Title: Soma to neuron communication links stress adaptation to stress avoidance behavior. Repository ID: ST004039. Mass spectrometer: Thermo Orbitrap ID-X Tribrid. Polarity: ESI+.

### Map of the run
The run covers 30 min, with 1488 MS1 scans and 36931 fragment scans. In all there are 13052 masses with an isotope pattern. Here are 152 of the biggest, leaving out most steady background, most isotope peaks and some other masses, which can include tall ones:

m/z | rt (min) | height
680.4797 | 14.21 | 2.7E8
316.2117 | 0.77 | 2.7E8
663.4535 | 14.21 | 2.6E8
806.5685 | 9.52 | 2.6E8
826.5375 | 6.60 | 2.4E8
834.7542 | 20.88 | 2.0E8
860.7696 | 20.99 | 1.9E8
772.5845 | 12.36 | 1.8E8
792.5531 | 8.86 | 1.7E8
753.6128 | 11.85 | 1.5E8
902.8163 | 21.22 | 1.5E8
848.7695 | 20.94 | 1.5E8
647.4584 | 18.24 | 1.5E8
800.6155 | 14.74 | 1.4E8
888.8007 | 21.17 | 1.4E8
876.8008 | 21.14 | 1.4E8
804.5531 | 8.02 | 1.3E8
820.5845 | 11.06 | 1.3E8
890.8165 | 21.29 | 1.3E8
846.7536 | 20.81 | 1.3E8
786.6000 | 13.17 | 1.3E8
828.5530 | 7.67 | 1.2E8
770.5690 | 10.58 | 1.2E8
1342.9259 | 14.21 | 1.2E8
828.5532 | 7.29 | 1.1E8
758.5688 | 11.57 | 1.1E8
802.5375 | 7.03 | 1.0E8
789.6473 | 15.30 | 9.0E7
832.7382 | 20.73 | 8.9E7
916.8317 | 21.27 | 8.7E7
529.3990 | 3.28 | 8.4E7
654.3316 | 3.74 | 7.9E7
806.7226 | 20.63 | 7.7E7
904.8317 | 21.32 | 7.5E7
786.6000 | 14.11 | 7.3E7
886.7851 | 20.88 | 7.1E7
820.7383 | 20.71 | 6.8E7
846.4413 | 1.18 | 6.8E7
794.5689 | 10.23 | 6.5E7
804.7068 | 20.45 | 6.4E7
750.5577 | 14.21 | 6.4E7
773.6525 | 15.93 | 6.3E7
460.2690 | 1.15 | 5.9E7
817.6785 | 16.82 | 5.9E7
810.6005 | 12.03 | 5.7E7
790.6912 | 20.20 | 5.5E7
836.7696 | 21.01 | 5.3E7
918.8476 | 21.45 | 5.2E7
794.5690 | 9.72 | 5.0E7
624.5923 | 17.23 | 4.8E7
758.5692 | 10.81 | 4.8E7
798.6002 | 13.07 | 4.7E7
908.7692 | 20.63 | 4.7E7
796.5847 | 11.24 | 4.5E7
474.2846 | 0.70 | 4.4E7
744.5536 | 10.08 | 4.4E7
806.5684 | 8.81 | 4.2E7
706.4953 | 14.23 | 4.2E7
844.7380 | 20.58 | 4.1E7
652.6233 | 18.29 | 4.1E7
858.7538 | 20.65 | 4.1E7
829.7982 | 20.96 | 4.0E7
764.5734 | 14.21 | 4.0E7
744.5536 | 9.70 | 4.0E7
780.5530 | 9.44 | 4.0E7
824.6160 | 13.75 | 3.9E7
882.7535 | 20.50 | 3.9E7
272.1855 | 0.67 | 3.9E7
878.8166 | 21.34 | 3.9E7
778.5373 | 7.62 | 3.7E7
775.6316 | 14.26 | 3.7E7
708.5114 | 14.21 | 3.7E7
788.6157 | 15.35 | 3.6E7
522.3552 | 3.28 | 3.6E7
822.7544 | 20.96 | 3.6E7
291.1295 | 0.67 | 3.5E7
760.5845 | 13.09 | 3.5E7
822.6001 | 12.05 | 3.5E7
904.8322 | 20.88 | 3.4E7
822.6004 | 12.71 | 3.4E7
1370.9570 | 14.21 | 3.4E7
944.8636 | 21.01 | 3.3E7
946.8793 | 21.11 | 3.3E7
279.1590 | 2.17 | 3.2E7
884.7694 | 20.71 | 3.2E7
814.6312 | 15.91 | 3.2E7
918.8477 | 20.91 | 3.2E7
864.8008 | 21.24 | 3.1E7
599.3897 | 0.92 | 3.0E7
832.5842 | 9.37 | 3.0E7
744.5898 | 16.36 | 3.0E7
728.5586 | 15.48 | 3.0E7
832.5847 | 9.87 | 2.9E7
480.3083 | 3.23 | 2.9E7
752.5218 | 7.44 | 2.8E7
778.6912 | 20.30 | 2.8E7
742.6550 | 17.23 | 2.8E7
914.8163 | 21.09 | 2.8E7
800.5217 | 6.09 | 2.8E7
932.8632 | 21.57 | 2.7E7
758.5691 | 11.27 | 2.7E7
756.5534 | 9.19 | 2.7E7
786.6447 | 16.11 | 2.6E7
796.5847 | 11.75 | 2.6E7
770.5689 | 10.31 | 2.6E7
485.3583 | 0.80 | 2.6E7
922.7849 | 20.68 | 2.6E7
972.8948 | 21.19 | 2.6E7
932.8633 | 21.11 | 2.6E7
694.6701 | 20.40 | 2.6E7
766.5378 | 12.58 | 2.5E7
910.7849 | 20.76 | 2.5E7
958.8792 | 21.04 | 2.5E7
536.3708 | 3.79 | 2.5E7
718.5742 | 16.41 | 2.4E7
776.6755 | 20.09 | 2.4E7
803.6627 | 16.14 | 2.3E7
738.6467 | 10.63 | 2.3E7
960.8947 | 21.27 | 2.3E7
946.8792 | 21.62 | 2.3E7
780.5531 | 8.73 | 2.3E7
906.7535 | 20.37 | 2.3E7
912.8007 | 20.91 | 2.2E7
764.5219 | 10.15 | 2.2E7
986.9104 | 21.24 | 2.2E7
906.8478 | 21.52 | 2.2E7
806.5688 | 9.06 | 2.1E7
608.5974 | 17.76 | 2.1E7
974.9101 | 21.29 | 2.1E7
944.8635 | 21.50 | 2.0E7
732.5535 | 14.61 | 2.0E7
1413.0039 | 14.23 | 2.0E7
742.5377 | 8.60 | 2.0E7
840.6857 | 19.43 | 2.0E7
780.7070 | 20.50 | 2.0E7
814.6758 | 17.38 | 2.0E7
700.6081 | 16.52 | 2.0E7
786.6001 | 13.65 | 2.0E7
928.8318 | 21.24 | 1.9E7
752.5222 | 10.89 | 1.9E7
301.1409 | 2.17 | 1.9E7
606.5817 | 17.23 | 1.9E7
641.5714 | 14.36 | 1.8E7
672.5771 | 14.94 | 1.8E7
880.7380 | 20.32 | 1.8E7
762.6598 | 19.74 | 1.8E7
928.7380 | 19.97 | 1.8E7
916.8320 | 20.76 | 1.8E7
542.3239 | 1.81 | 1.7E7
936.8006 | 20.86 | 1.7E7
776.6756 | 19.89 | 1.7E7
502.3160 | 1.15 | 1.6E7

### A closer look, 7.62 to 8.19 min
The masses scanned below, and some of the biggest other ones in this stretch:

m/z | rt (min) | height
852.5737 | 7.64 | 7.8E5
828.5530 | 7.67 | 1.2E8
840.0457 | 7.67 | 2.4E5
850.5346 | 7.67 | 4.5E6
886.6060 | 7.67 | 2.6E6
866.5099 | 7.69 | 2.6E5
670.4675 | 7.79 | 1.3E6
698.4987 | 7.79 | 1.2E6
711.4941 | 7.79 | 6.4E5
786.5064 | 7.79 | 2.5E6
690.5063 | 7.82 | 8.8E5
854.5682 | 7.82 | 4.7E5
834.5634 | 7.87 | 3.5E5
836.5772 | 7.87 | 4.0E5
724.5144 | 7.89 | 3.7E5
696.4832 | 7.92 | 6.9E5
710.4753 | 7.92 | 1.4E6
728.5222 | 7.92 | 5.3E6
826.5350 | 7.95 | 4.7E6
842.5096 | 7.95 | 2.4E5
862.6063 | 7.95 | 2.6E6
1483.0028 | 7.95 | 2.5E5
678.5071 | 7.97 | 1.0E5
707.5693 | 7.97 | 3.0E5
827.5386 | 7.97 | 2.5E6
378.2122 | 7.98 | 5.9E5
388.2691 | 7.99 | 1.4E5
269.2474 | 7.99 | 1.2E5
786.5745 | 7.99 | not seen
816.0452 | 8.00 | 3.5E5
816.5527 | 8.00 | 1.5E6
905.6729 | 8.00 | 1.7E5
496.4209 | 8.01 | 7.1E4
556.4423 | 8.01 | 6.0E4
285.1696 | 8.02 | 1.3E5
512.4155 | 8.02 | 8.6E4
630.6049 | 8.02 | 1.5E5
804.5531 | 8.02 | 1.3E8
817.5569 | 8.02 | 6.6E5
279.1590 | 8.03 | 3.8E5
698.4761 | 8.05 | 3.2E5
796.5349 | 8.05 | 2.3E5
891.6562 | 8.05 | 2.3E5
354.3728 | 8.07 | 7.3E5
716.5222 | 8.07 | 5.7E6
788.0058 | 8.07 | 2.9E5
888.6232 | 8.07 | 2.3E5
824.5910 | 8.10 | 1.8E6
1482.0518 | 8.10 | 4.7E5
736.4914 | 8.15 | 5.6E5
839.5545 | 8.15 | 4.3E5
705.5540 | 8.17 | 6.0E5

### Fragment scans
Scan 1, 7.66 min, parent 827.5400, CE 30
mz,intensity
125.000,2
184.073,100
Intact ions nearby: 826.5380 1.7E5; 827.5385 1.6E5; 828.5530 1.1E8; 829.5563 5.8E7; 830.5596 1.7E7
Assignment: Ion formula probably C46H78NNaO8P+. Confidence 0.86. Likely class: Glycerophospholipids. The selected precursor is its M+1 isotope peak.

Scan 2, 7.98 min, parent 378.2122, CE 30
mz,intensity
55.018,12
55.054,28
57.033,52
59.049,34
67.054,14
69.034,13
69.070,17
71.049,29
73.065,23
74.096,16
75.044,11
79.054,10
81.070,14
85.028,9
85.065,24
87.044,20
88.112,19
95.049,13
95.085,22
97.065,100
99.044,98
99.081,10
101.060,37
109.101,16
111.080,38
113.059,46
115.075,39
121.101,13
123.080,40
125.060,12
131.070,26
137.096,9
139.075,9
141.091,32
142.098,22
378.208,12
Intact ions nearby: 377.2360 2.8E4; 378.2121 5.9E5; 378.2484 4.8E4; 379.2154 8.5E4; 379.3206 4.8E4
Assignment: Composition C17H32NO8+; not identified further. Confidence 0.91.
Peak assignments:
378.208 = C17H32NO8+ (precursor)
141.091 = C8H13O2+
139.075 = C8H11O2+
137.096 = C9H13O+
131.070 = C6H11O3+
125.060 = C7H9O2+
123.080 = C8H11O+
121.101 = C9H13+
115.075 = C6H11O2+
113.059 = C6H9O2+
111.080 = C7H11O+
109.101 = C8H13+
101.060 = C5H9O2+
99.081 = C6H11O+
99.044 = C5H7O2+
97.065 = C6H9O+
95.085 = C7H11+
95.049 = C6H7O+
87.044 = C4H7O2+
85.065 = C5H9O+
85.028 = C4H5O2+
81.070 = C6H9+
79.054 = C6H7+
75.044 = C3H7O2+
73.065 = C4H9O+
71.049 = C4H7O+
69.070 = C5H9+
69.034 = C4H5O+
67.054 = C5H7+
59.049 = C3H7O+
57.033 = C3H5O+
55.054 = C4H7+
55.018 = C3H3O+

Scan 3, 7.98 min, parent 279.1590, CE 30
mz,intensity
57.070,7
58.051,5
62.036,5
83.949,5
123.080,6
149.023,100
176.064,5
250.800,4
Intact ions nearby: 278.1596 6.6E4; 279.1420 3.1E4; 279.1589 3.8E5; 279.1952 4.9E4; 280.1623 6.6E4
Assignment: C16H23O4+; most likely C16H22O4 as [M+H]+. No structure assigned. Confidence 0.90. Likely class: Benzene and substituted derivatives.
Peak assignments:
149.023 = C8H5O3+
123.080 = C8H11O+
57.070 = C4H9+

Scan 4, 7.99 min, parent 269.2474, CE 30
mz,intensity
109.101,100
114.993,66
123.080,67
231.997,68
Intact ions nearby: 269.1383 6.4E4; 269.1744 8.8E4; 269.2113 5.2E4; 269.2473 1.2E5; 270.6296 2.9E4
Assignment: Ion formula probably C17H33O2+. Confidence 0.64. The spectrum may be mixed.
Peak assignments:
123.080 = C8H11O+
109.101 = C8H13+

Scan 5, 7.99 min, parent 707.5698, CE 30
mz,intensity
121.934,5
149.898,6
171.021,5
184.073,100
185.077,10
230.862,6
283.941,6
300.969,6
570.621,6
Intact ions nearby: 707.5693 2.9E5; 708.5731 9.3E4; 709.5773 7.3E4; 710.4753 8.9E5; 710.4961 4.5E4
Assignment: A weak lead: SM 33:0;O3, C38H79N2O7P, [M+H]+. Confidence 0.57.
Peak assignments:
184.073 = C5H15NO4P+
171.021 = C7H8O3P+

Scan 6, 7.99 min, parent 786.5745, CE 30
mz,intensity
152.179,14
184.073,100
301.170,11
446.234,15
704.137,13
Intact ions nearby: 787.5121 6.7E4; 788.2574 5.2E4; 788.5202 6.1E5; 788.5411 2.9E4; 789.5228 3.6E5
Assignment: Ion formula probably C42H81N3O8P+. Another ion of the same compound would help confirm this. Confidence 0.64.
Peak assignments:
184.073 = C5H15NO4P+

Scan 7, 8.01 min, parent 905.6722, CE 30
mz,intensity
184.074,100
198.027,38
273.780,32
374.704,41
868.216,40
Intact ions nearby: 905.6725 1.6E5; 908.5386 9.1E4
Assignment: Ion formula probably C52H94N2O8P+.
Peak assignments:
198.027 = C7H6N2O5+•
184.074 = C5H15NO4P+

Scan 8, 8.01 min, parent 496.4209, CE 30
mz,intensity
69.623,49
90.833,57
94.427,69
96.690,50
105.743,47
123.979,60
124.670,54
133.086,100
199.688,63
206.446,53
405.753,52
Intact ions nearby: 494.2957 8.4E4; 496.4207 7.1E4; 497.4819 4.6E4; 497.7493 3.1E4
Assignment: Ion formula probably C26H58NO7+. This scan alone may not settle the call. Some main peaks are unassigned, so the spectrum may be mixed.

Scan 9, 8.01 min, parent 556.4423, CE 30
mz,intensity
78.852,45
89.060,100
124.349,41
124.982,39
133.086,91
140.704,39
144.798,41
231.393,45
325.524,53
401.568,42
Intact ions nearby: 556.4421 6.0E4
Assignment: Ion formula probably C28H62NO9+. Some main peaks are unassigned, so the spectrum may be mixed.

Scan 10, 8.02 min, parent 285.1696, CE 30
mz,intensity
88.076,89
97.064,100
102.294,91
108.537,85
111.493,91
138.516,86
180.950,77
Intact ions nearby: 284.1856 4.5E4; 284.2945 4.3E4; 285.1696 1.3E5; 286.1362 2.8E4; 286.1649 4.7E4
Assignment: Ion formula probably C15H25O5+. Another ion of the same compound would help confirm this. Some main peaks are unassigned, so the spectrum may be mixed.

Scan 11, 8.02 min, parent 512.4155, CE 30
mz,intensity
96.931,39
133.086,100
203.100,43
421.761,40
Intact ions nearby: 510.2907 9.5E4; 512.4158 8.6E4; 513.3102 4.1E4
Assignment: C26H58NO8+; most likely C26H54O8 as [M+NH4]+. No structure assigned. Some main peaks are unassigned, so the spectrum may be mixed.

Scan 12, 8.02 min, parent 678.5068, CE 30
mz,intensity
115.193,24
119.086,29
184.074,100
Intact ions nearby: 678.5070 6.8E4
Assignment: A weak lead: PC 28:0, C36H72NO8P, [M+H]+. Confidence 0.65.
Peak assignments:
184.074 = C5H15NO4P+
119.086 = C9H11+

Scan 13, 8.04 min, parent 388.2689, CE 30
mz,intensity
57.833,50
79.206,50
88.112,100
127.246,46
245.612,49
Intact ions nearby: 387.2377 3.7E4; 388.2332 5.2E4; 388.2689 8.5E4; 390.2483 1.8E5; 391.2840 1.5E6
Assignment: Ion formula probably C20H38NO6+. This scan alone may not settle the call. Some main peaks are unassigned, so the spectrum may be mixed.

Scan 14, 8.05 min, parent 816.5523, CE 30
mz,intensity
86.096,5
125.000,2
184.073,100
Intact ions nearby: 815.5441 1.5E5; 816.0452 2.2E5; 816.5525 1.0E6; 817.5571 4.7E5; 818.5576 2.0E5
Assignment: Composition C47H79NO8P+; not identified further. Confidence 0.92.
Peak assignments:
184.073 = C5H15NO4P+
86.096 = C5H12N+

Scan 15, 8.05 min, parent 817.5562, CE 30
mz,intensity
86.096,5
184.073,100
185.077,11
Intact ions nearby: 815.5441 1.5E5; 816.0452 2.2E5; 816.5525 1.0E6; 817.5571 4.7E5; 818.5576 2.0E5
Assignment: Ion formula probably C47H79NO8P+.

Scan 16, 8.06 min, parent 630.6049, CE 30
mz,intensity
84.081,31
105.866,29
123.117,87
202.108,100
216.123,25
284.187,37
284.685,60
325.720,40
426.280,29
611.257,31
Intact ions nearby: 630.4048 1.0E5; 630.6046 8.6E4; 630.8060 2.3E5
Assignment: Fragments with one fitting formula: 123.117 C9H15+, 84.081 C5H10N+. Commonly read as 84.081 (lysine or pipecolate immonium), though other structures fit. Formula: undetermined. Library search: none. The spectrum may be mixed.

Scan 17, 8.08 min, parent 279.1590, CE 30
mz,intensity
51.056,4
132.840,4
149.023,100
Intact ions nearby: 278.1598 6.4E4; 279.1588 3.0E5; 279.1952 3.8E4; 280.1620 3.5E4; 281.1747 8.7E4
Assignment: Composition C16H23O4+; not identified further. Confidence 0.94. Likely class: Benzene and substituted derivatives.
Peak assignments:
149.023 = C8H5O3+
Candidates for C16H22O4 [M+H]+, with the chance of each:
Dibutyl phthalate, CCCCOC(=O)c1ccccc1C(=O)OCCCC (0.26)
Octyl hydrogen phthalate, CCCCCCCCOC(=O)c1ccccc1C(=O)O (0.04)
Diisobutyl phthalate, CC(C)COC(=O)c1ccccc1C(=O)OCC(C)C (0.04)
none of these (0.66)

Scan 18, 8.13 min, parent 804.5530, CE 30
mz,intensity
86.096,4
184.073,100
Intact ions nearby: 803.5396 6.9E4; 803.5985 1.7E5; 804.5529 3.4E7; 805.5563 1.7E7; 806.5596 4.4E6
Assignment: [M+H]+ of PC 38:7, C46H78NO8P. Confidence 1.00.
Peak assignments:
184.073 = C5H15NO4P+

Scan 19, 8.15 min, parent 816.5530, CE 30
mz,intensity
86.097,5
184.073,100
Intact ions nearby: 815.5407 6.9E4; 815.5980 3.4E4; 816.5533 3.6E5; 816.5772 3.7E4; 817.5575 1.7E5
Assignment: Composition C47H79NO8P+; not identified further. Confidence 0.92. Likely class: Glycerophospholipids.
Peak assignments:
184.073 = C5H15NO4P+
86.097 = C5H12N+

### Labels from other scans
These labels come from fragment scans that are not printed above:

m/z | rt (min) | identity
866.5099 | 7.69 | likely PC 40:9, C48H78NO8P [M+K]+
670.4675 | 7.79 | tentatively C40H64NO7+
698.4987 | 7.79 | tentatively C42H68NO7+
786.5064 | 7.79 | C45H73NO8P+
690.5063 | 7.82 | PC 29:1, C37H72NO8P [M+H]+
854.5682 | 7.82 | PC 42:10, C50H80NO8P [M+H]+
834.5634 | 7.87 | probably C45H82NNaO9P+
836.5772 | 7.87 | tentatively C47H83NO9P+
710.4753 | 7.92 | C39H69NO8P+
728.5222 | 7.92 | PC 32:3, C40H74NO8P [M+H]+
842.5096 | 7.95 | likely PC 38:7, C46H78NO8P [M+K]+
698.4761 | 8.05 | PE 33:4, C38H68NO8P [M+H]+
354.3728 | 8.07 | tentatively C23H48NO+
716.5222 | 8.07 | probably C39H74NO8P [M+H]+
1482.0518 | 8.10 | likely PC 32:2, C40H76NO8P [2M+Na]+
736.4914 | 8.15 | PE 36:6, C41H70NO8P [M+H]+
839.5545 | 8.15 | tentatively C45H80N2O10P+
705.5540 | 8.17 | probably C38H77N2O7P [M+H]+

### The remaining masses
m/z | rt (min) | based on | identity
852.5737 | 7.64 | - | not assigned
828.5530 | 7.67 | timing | probably [M+H]+ of the molecule that gives 866.5099 (likely PC 40:9)
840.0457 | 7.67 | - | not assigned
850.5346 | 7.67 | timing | probably [M+Na]+ of the molecule that gives 866.5099 (likely PC 40:9)
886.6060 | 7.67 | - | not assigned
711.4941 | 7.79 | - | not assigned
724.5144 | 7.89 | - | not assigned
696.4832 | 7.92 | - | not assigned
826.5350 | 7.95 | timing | probably [M+Na]+ of the molecule that gives 842.5096 (likely PC 38:7)
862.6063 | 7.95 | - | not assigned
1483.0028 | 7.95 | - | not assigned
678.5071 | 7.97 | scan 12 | tentatively PC 28:0, C36H72NO8P [M+H]+
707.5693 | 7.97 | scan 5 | tentatively SM 33:0;O3, C38H79N2O7P [M+H]+
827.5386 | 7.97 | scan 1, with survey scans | probably an isotope peak of 826.5350
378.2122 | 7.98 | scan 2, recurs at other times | C17H32NO8+ (perhaps background, or a peak's tail)
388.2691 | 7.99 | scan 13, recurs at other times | tentatively C20H38NO6+ (the spectrum may be mixed) (perhaps background, or a peak's tail)
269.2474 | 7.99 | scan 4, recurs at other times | tentatively C17H33O2+ (the spectrum may be mixed) (perhaps background, or a peak's tail)
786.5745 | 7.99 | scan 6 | tentatively C42H81N3O8P+ (not in the survey scan, so doubtful)
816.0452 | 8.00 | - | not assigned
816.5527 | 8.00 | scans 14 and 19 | C47H79NO8P+
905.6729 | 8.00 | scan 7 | tentatively C52H94N2O8P+
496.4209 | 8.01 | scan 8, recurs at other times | tentatively C26H58NO7+ (the spectrum may be mixed) (perhaps background, or a peak's tail)
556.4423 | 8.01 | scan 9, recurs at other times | tentatively C28H62NO9+ (the spectrum may be mixed) (perhaps background, or a peak's tail)
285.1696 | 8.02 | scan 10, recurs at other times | tentatively C15H25O5+ (the spectrum may be mixed) (perhaps background, or a peak's tail)
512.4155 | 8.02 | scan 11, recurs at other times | probably C26H54O8 [M+NH4]+ (the spectrum may be mixed) (perhaps background, or a peak's tail)
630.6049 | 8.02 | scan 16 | not assigned
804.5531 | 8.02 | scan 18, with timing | probably [M+H]+ of the molecule that gives 842.5096 (likely PC 38:7)
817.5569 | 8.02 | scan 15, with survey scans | probably an isotope peak of 816.5527
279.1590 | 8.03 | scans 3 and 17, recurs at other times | probably C16H22O4 [M+H]+ (perhaps background, or a peak's tail)
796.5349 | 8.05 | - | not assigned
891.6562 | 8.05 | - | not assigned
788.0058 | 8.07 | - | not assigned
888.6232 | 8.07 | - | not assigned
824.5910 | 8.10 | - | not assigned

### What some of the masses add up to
- At 7.69 min, 3 masses probably come from one molecule, likely PC 40:9 (C48H78NO8P): 866.5099 [M+K]+, 828.5530 [M+H]+ and 850.5346 [M+Na]+.
- At 7.95 min, 3 masses probably come from one molecule, likely PC 38:7 (C46H78NO8P): 842.5096 [M+K]+, 804.5531 [M+H]+ and 826.5350 [M+Na]+.